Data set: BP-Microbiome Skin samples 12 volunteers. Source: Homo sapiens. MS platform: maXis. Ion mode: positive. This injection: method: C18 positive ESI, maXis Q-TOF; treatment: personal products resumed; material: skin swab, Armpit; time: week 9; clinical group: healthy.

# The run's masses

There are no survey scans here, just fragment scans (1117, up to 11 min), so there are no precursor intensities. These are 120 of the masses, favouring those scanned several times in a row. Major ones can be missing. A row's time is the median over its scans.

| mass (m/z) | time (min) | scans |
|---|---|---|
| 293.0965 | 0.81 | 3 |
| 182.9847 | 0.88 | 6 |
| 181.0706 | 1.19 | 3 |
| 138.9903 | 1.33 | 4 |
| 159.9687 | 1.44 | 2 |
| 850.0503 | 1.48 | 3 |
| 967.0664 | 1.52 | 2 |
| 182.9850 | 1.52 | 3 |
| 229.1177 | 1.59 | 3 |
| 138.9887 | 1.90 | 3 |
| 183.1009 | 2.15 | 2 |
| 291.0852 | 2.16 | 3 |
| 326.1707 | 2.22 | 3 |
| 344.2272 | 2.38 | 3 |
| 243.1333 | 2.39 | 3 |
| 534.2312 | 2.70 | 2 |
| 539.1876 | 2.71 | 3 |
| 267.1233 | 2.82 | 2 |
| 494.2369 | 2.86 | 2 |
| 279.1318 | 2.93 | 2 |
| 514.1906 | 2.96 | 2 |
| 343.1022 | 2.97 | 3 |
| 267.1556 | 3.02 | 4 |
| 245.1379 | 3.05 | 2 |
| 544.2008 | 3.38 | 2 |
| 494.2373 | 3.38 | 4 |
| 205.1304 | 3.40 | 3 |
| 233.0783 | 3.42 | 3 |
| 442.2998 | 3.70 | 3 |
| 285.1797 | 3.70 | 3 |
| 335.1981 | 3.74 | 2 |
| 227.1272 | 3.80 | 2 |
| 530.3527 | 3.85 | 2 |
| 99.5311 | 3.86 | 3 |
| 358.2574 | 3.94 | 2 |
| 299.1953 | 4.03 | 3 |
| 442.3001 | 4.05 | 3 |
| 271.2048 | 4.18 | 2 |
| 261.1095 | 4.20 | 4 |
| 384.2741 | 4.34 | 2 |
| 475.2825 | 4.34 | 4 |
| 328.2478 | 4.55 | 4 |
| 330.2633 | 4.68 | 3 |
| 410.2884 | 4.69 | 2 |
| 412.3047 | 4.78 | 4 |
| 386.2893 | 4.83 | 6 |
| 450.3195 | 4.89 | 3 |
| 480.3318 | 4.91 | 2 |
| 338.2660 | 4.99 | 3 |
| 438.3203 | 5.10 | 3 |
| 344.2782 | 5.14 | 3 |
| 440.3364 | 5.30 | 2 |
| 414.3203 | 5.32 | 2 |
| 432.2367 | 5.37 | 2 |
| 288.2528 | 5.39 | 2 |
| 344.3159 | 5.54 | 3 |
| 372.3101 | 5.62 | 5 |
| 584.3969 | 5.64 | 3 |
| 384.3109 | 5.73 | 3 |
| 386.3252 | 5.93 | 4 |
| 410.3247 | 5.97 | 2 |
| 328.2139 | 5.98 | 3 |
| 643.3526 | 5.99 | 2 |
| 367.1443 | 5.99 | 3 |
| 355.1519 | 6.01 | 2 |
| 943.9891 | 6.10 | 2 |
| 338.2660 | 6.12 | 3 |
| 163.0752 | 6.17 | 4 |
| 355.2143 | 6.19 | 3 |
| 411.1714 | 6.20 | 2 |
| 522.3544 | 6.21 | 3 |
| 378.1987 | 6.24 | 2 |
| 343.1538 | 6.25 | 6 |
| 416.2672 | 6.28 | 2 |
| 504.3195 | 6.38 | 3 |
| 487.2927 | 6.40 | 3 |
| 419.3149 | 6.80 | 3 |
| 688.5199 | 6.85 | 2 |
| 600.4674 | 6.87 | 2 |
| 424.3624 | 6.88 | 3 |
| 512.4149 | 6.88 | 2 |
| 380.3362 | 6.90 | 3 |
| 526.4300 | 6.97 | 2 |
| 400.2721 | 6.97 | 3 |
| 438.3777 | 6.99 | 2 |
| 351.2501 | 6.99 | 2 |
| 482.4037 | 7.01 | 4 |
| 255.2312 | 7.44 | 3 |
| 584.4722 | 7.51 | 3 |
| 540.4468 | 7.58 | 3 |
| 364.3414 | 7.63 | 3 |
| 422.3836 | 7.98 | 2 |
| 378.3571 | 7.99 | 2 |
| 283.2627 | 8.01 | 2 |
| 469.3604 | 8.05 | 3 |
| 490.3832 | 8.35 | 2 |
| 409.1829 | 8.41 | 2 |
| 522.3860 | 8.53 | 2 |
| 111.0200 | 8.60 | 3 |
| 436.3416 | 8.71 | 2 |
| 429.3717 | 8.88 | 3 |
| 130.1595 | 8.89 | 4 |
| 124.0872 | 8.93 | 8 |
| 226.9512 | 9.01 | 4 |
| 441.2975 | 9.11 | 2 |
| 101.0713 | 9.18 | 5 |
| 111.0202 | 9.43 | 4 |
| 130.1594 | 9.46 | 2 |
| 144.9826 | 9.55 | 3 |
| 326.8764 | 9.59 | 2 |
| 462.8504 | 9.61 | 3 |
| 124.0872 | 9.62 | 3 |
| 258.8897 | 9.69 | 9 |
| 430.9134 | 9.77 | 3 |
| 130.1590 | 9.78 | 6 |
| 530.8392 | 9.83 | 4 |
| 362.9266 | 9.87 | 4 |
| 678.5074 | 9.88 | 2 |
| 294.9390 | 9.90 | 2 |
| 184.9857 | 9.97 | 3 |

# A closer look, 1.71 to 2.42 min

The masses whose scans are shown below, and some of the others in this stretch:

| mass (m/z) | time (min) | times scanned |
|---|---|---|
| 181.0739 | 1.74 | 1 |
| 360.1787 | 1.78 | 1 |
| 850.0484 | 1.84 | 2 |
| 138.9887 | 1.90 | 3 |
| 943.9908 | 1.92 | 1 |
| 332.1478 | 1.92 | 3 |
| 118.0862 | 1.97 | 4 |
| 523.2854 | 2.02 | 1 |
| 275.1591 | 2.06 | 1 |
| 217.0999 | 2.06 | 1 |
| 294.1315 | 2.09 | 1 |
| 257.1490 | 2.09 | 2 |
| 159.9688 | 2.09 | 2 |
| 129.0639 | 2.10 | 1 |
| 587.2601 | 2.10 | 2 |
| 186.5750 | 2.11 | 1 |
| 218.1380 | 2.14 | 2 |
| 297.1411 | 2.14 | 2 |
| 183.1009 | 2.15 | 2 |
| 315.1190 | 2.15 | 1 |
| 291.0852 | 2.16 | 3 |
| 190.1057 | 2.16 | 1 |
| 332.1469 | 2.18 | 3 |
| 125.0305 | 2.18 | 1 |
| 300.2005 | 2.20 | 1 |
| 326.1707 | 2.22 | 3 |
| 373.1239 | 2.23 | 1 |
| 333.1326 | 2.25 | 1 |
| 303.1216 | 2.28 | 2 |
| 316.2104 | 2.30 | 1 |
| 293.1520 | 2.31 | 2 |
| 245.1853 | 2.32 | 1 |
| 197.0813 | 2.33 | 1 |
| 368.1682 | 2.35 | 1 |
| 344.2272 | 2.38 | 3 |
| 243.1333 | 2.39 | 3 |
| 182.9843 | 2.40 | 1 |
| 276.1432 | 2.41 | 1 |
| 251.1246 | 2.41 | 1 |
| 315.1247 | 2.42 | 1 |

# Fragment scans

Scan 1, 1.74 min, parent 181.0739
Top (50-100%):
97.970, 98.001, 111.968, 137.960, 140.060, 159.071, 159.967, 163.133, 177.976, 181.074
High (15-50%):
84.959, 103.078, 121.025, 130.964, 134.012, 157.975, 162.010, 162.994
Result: Reads as inorganic or metal-containing ion. This scan alone may not settle the call. Estimated probability 0.78.

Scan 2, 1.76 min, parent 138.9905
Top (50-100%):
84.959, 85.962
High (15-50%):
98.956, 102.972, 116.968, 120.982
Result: Reads as inorganic or metal-containing ion. Estimated probability 0.80.

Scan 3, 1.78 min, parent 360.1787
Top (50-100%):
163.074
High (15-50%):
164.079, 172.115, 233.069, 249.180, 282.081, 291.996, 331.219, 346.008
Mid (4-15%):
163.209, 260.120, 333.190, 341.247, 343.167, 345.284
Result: Best ion formula, uncertain: C20H26NO5+. This scan alone may not settle the call. Some main peaks are unassigned, so the spectrum may be mixed.

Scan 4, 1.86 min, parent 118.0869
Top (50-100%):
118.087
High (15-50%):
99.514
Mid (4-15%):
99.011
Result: Best ion formula, uncertain: C5H12NO2+. This scan alone may not settle the call.

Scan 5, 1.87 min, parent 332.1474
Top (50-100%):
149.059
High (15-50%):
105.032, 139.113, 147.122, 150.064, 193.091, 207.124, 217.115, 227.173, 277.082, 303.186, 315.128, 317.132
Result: Best ion formula, uncertain: C18H22NO5+. This scan alone may not settle the call.

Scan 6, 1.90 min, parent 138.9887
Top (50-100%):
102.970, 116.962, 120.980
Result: Reads as inorganic or metal-containing ion. Estimated probability 0.80.

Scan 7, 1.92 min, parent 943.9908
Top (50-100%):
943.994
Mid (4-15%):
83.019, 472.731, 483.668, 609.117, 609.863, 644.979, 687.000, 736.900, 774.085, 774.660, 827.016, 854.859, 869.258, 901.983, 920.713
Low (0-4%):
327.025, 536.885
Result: Losses from the precursor: C2H2O to 901.983.

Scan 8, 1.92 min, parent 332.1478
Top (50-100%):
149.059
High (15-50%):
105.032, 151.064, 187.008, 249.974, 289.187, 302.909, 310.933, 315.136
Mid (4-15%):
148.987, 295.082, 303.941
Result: Best ion formula, uncertain: C18H22NO5+. This scan alone may not settle the call.

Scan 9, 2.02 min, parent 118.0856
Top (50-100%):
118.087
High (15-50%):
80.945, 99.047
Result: Best ion formula, uncertain: C5H12NO2+.

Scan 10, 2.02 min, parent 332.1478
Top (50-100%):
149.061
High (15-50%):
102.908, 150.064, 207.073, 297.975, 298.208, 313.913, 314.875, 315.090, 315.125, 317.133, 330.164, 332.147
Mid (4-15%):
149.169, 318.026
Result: Best ion formula, uncertain: C18H22NO5+. This scan alone may not settle the call. Some main peaks are unassigned, so the spectrum may be mixed.

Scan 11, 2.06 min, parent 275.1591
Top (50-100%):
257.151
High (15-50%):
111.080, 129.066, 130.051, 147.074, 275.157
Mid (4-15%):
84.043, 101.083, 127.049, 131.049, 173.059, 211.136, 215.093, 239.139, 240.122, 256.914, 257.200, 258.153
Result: Tentatively N(2)-(3-hydroxy-3-methylhexanoyl)-glutamine, CCCC(C)(O)CC(=O)NC(CCC(N)=O)C(=O)O (C12H22N2O5, [M+H]+). Estimated probability 0.57.
Assigned peaks: 275.157 = C12H23N2O5+ precursor; 257.151 = C12H21N2O4+ loss of H2O; 240.122 = C12H18NO4+ loss of H2O + NH3; 239.139 = C12H19N2O3+ loss of 2 H2O; 215.093 = C10H15O5+ loss of C2H8N2; 131.049 = C9H7O+; 130.051 = C5H8NO3+; 129.066 = C5H9N2O2+; 127.049 = C5H7N2O2+; 111.080 = C7H11O+; 84.043 = C4H6NO+
Structure candidates for C12H22N2O5 [M+H]+, most likely first: N(2)-(3-hydroxy-3-methylhexanoyl)-glutamine, CCCC(C)(O)CC(=O)NC(CCC(N)=O)C(=O)O: 0.57; none of these: 0.43

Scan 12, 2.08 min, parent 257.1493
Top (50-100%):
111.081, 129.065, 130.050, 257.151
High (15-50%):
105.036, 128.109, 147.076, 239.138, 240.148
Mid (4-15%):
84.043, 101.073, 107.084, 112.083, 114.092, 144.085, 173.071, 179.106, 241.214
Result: Appears at about the same time as scan 11, and the two masses fit one molecule, C12H22N2O5, as [M+H]+ there and [M+H-H2O]+ here. The ion is then C12H21N2O4+.
Assigned peaks: 257.151 = C12H21N2O4+ precursor; 239.138 = C12H19N2O3+ loss of H2O; 179.106 = C11H15O2+ loss of CH6N2O2; 173.071 = C10H9N2O+; 147.076 = C5H11N2O3+; 130.050 = C5H8NO3+; 129.065 = C5H9N2O2+; 114.092 = C6H12NO+; 111.081 = C7H11O+; 84.043 = C4H6NO+

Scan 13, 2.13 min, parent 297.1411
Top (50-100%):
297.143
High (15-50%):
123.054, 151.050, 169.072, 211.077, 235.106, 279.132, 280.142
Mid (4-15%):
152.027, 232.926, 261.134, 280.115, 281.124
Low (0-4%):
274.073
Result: Best ion formula, uncertain: C12H22N2NaO5+. This scan alone may not settle the call. Estimated probability 0.90.
Assigned peaks: 297.143 = C12H22N2NaO5+ precursor; 280.115 = C12H19NNaO5+ loss of NH3; 279.132 = C12H20N2NaO4+ loss of H2O; 151.050 = C7H7N2O2+; 123.054 = C6H7N2O+

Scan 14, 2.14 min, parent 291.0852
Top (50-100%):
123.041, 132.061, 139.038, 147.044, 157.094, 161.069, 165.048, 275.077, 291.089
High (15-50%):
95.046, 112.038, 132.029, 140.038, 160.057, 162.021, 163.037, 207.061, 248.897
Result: Best ion formula, uncertain: C15H15O6+. Some main peaks are unassigned, so the spectrum may be mixed.

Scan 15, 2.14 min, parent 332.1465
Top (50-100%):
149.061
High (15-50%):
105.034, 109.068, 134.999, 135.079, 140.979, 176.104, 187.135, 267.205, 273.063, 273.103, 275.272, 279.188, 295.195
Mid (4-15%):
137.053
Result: Best ion formula, uncertain: C18H22NO5+. This scan alone may not settle the call.

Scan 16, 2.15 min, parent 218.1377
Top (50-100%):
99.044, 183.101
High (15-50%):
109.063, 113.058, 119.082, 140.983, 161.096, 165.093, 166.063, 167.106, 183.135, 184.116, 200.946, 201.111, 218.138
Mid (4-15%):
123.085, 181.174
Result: Best ion formula, uncertain: C10H20NO4+.

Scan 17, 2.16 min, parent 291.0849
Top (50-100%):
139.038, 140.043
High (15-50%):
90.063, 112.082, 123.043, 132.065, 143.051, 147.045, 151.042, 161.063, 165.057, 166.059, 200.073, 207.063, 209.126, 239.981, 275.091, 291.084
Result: C15H15O6+; most likely C15H14O6 as [M+H]+. No structure assigned. Some main peaks are unassigned, so the spectrum may be mixed.

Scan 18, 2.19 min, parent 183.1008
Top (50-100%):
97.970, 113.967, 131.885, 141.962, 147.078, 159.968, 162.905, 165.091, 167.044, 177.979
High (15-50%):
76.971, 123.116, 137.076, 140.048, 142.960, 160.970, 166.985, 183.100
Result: Composition C10H15O3+; not identified further. This scan alone may not settle the call. Some main peaks are unassigned, so the spectrum may be mixed.

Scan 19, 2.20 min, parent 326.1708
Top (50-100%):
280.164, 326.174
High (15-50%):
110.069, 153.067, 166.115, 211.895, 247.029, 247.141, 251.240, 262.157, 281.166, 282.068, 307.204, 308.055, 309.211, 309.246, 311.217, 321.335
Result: Best ion formula, uncertain: C15H24N3O5+. This scan alone may not settle the call. Some main peaks are unassigned, so the spectrum may be mixed.

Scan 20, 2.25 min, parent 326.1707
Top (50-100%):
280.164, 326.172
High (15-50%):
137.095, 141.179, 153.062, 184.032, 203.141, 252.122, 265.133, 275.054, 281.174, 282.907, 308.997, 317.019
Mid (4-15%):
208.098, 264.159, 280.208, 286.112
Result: C15H24N3O5+; most likely C15H23N3O5 as [M+H]+. No structure assigned. Estimated probability 0.76. Class: Carboxylic acids and derivatives. This scan alone may not settle the call.
Assigned peaks: 326.172 = C15H24N3O5+ precursor; 280.164 = C14H22N3O3+ loss of CH2O2; 252.122 = C13H18NO4+ loss of C2H6N2O; 208.098 = C11H14NO3+
Structure candidates for C15H23N3O5 [M+H]+, most likely first: O=C(O)CCCCCCCC(=O)NC(Cc1cnc[nH]1)C(=O)O (in silico): 0.14; none of these: 0.86

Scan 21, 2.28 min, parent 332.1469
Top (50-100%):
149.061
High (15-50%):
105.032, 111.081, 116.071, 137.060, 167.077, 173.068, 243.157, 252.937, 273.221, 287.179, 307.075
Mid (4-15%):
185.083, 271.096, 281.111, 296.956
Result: Best ion formula, uncertain: C18H22NO5+. This scan alone may not settle the call. Estimated probability 0.71.
Assigned peaks: 271.096 = C16H15O4+ loss of C2H7NO; 149.061 = C9H9O2+; 137.060 = C8H9O2+; 116.071 = C5H10NO2+; 111.081 = C7H11O+; 105.032 = C7H5O+

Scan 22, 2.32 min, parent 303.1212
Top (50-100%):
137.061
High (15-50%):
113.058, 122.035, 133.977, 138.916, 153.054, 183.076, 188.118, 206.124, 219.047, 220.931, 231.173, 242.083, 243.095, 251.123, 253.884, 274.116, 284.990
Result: Best ion formula, uncertain: C17H19O5+. This scan alone may not settle the call. Some main peaks are unassigned, so the spectrum may be mixed.

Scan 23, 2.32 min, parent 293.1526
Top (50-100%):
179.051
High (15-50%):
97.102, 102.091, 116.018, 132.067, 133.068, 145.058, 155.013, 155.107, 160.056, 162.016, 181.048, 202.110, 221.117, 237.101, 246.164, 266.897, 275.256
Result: Best ion formula, uncertain: C12H25N2O4S+. Estimated probability 0.62.
Assigned peaks: 179.051 = C10H11OS+; 155.107 = C9H15O2+; 133.068 = C6H13OS+; 116.018 = C4H6NOS+; 102.091 = C5H12NO+; 97.102 = C7H13+
Structure candidates for C12H24N2O4S [M+H]+, most likely first: S-(1-hydroxy-3-methylhexan-3-yl)-cysteinylglycine, CCCC(C)(CCO)SCC(N)C(=O)NCC(=O)O: 0.46; none of these: 0.54

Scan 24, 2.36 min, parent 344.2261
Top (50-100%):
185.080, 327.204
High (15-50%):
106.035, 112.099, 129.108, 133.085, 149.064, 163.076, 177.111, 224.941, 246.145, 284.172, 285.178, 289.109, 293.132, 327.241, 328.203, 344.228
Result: Composition C14H34NO8+; not identified further. This scan alone may not settle the call.

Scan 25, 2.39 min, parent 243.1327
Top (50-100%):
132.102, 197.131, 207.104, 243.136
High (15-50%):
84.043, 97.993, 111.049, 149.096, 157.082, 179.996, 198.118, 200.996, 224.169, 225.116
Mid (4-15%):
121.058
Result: Composition C11H19N2O4+; not identified further. This scan alone may not settle the call.

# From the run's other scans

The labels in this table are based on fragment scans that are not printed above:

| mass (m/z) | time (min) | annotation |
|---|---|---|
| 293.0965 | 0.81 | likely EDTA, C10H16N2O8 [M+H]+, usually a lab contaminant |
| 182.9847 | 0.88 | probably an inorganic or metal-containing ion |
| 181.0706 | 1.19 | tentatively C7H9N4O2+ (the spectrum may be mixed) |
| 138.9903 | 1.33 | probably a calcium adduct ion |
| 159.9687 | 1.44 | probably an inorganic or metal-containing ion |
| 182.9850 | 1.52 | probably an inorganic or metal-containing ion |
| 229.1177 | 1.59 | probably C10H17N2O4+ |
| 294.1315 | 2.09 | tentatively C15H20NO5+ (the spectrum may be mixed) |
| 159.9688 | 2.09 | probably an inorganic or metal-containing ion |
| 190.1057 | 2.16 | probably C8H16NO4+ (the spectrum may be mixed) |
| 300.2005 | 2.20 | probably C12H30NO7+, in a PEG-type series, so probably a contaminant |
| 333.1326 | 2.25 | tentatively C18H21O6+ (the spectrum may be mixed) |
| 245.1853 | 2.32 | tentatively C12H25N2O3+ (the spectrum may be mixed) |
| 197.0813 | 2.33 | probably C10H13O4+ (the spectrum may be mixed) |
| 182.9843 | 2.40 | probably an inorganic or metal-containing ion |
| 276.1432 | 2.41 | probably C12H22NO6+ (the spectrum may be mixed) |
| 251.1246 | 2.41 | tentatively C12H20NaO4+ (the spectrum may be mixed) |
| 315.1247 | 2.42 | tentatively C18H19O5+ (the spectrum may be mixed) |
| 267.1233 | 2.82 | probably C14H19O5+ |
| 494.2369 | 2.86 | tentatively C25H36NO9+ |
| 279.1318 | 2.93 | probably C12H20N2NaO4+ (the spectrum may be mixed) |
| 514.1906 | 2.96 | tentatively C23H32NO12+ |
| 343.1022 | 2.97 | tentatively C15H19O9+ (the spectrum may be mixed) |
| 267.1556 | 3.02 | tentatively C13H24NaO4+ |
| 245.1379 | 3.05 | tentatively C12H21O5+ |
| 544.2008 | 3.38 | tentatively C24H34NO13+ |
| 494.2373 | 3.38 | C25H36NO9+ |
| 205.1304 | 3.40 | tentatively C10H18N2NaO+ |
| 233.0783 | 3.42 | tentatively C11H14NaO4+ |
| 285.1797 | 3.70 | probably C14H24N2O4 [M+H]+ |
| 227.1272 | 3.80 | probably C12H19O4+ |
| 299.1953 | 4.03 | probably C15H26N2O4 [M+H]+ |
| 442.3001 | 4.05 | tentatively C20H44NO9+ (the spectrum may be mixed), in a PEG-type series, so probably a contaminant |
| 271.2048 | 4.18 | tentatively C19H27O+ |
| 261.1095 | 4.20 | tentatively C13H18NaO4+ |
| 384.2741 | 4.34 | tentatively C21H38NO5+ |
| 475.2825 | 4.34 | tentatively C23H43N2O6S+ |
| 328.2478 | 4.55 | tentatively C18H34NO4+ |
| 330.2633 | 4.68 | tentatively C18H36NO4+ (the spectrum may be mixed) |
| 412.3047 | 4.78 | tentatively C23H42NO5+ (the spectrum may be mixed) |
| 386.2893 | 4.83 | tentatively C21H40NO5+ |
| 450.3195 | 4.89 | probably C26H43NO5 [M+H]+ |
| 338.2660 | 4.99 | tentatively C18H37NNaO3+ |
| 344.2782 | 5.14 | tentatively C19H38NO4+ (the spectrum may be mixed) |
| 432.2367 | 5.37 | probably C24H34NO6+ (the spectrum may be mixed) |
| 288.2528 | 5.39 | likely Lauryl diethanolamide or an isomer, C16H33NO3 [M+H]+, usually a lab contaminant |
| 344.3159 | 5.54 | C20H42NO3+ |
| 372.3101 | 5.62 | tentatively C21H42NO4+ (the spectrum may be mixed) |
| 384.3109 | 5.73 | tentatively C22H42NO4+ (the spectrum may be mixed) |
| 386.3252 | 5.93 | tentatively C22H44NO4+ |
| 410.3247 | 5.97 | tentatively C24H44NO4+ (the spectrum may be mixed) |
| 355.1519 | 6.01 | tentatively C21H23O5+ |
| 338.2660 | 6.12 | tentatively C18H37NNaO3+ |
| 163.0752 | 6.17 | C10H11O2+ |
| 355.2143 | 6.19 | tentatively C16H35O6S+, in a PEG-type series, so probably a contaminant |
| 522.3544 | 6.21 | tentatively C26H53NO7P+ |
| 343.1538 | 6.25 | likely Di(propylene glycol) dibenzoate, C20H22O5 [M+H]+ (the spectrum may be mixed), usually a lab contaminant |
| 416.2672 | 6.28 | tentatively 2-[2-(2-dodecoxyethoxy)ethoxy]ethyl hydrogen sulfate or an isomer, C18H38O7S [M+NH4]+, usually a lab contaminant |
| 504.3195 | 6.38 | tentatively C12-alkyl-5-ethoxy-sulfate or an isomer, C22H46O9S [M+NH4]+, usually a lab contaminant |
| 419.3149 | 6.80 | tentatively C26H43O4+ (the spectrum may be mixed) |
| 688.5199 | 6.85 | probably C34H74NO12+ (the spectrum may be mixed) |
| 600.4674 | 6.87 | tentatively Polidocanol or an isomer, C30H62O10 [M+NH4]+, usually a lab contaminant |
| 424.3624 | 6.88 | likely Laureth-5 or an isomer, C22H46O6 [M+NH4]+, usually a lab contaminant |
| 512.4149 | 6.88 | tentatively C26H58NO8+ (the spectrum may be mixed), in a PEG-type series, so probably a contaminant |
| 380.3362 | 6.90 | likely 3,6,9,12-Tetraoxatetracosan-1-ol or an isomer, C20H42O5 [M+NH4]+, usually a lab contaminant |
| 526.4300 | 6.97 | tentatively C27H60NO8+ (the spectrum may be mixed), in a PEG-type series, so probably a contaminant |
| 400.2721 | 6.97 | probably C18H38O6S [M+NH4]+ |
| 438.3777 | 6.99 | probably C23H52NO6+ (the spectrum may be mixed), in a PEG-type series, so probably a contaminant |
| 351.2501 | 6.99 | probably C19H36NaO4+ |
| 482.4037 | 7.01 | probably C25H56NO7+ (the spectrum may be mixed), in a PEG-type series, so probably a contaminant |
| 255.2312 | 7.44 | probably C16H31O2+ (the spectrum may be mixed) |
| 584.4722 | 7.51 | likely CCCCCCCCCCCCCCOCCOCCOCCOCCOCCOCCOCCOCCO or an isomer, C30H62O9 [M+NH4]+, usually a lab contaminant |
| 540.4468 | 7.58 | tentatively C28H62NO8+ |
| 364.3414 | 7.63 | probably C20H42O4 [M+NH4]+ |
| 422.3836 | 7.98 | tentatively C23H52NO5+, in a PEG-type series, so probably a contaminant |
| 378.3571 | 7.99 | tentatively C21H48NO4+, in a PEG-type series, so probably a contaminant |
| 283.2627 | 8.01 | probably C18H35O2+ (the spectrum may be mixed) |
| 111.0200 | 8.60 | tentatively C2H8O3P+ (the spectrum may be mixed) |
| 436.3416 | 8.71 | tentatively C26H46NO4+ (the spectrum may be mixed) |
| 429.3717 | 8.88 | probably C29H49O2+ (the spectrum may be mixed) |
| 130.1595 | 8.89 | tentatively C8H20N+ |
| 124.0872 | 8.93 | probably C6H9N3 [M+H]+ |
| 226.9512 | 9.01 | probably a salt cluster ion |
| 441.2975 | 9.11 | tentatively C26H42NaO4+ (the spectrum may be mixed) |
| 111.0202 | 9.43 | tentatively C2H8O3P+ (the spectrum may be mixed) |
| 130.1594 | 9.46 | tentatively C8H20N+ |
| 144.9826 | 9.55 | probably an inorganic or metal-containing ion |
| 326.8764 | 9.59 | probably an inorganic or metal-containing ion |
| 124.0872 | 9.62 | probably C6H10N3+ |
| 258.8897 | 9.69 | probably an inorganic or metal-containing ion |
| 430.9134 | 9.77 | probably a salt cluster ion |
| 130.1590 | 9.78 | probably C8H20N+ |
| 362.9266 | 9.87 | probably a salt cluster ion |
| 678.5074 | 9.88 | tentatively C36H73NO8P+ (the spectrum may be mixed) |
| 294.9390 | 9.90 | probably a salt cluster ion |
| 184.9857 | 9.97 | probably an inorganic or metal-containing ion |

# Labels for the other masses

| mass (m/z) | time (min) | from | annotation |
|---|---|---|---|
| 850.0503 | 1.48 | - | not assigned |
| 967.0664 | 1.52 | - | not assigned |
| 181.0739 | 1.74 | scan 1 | probably an inorganic or metal-containing ion |
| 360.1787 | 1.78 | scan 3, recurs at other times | tentatively C20H26NO5+ (the spectrum may be mixed) (perhaps background, or a peak's tail) |
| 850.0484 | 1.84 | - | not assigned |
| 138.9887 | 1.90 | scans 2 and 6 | probably an inorganic or metal-containing ion |
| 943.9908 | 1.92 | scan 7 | not assigned |
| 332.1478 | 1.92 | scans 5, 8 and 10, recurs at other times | tentatively C18H22NO5+ (perhaps background, or a peak's tail) |
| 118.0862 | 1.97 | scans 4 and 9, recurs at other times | tentatively C5H12NO2+ (perhaps background, or a peak's tail) |
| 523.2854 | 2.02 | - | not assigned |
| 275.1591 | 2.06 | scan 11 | tentatively N(2)-(3-hydroxy-3-methylhexanoyl)-glutamine, C12H22N2O5 [M+H]+ |
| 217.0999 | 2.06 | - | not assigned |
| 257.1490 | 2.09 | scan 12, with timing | probably [M+H-H2O]+ of the molecule that gives 275.1591 (tentatively N(2)-(3-hydroxy-3-methylhexanoyl)-glutamine) |
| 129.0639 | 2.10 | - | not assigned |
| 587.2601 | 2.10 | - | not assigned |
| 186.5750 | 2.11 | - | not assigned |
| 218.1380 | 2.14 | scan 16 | tentatively C10H20NO4+ |
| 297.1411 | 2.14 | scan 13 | tentatively C12H22N2NaO5+ |
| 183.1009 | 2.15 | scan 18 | probably C10H15O3+ (the spectrum may be mixed) |
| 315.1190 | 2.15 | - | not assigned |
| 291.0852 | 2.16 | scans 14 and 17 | probably C15H14O6 [M+H]+ (the spectrum may be mixed) |
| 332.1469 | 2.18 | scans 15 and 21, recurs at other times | tentatively C18H22NO5+ (perhaps background, or a peak's tail) |
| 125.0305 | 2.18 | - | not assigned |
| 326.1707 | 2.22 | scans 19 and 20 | probably C15H23N3O5 [M+H]+ |
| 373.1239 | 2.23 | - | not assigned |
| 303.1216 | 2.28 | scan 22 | tentatively C17H19O5+ (the spectrum may be mixed) |
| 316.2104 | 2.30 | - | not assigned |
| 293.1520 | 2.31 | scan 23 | tentatively C12H25N2O4S+ |
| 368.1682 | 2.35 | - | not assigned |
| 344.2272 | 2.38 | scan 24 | probably C14H34NO8+, in a PEG-type series, so probably a contaminant |
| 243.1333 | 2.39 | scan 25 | probably C11H19N2O4+ |
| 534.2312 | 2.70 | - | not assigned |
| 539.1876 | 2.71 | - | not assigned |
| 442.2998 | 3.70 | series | probably an ethoxylated polymer, one of a series with steps of C2H4O |
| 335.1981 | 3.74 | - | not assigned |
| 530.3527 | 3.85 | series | probably an ethoxylated polymer, one of a series with steps of C2H4O |
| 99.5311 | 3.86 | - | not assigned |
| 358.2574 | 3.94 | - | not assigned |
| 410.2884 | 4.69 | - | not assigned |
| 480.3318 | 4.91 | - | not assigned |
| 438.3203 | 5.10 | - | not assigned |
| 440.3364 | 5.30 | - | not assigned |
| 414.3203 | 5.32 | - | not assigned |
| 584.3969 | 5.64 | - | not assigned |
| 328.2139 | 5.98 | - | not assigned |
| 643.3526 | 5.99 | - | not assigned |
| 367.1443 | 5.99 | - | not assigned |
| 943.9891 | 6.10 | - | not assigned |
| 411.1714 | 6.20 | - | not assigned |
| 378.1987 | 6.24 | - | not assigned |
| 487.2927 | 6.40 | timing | probably [M+H]+ of the molecule that gives 504.3195 (tentatively C12-alkyl-5-ethoxy-sulfate or an isomer), usually a lab contaminant |
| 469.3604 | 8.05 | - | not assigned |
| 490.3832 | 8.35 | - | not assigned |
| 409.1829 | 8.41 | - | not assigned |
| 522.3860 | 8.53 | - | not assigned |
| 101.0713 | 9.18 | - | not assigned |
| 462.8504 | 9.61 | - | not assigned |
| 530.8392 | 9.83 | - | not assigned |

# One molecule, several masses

- At 2.06 min, 2 masses probably come from one molecule, tentatively N(2)-(3-hydroxy-3-methylhexanoyl)-glutamine (C12H22N2O5): 275.1591 [M+H]+ and 257.1490 [M+H-H2O]+.
- At 6.38 min, 2 masses probably come from one molecule, tentatively C12-alkyl-5-ethoxy-sulfate or an isomer (C22H46O9S), usually a lab contaminant: 504.3195 [M+NH4]+ and 487.2927 [M+H]+.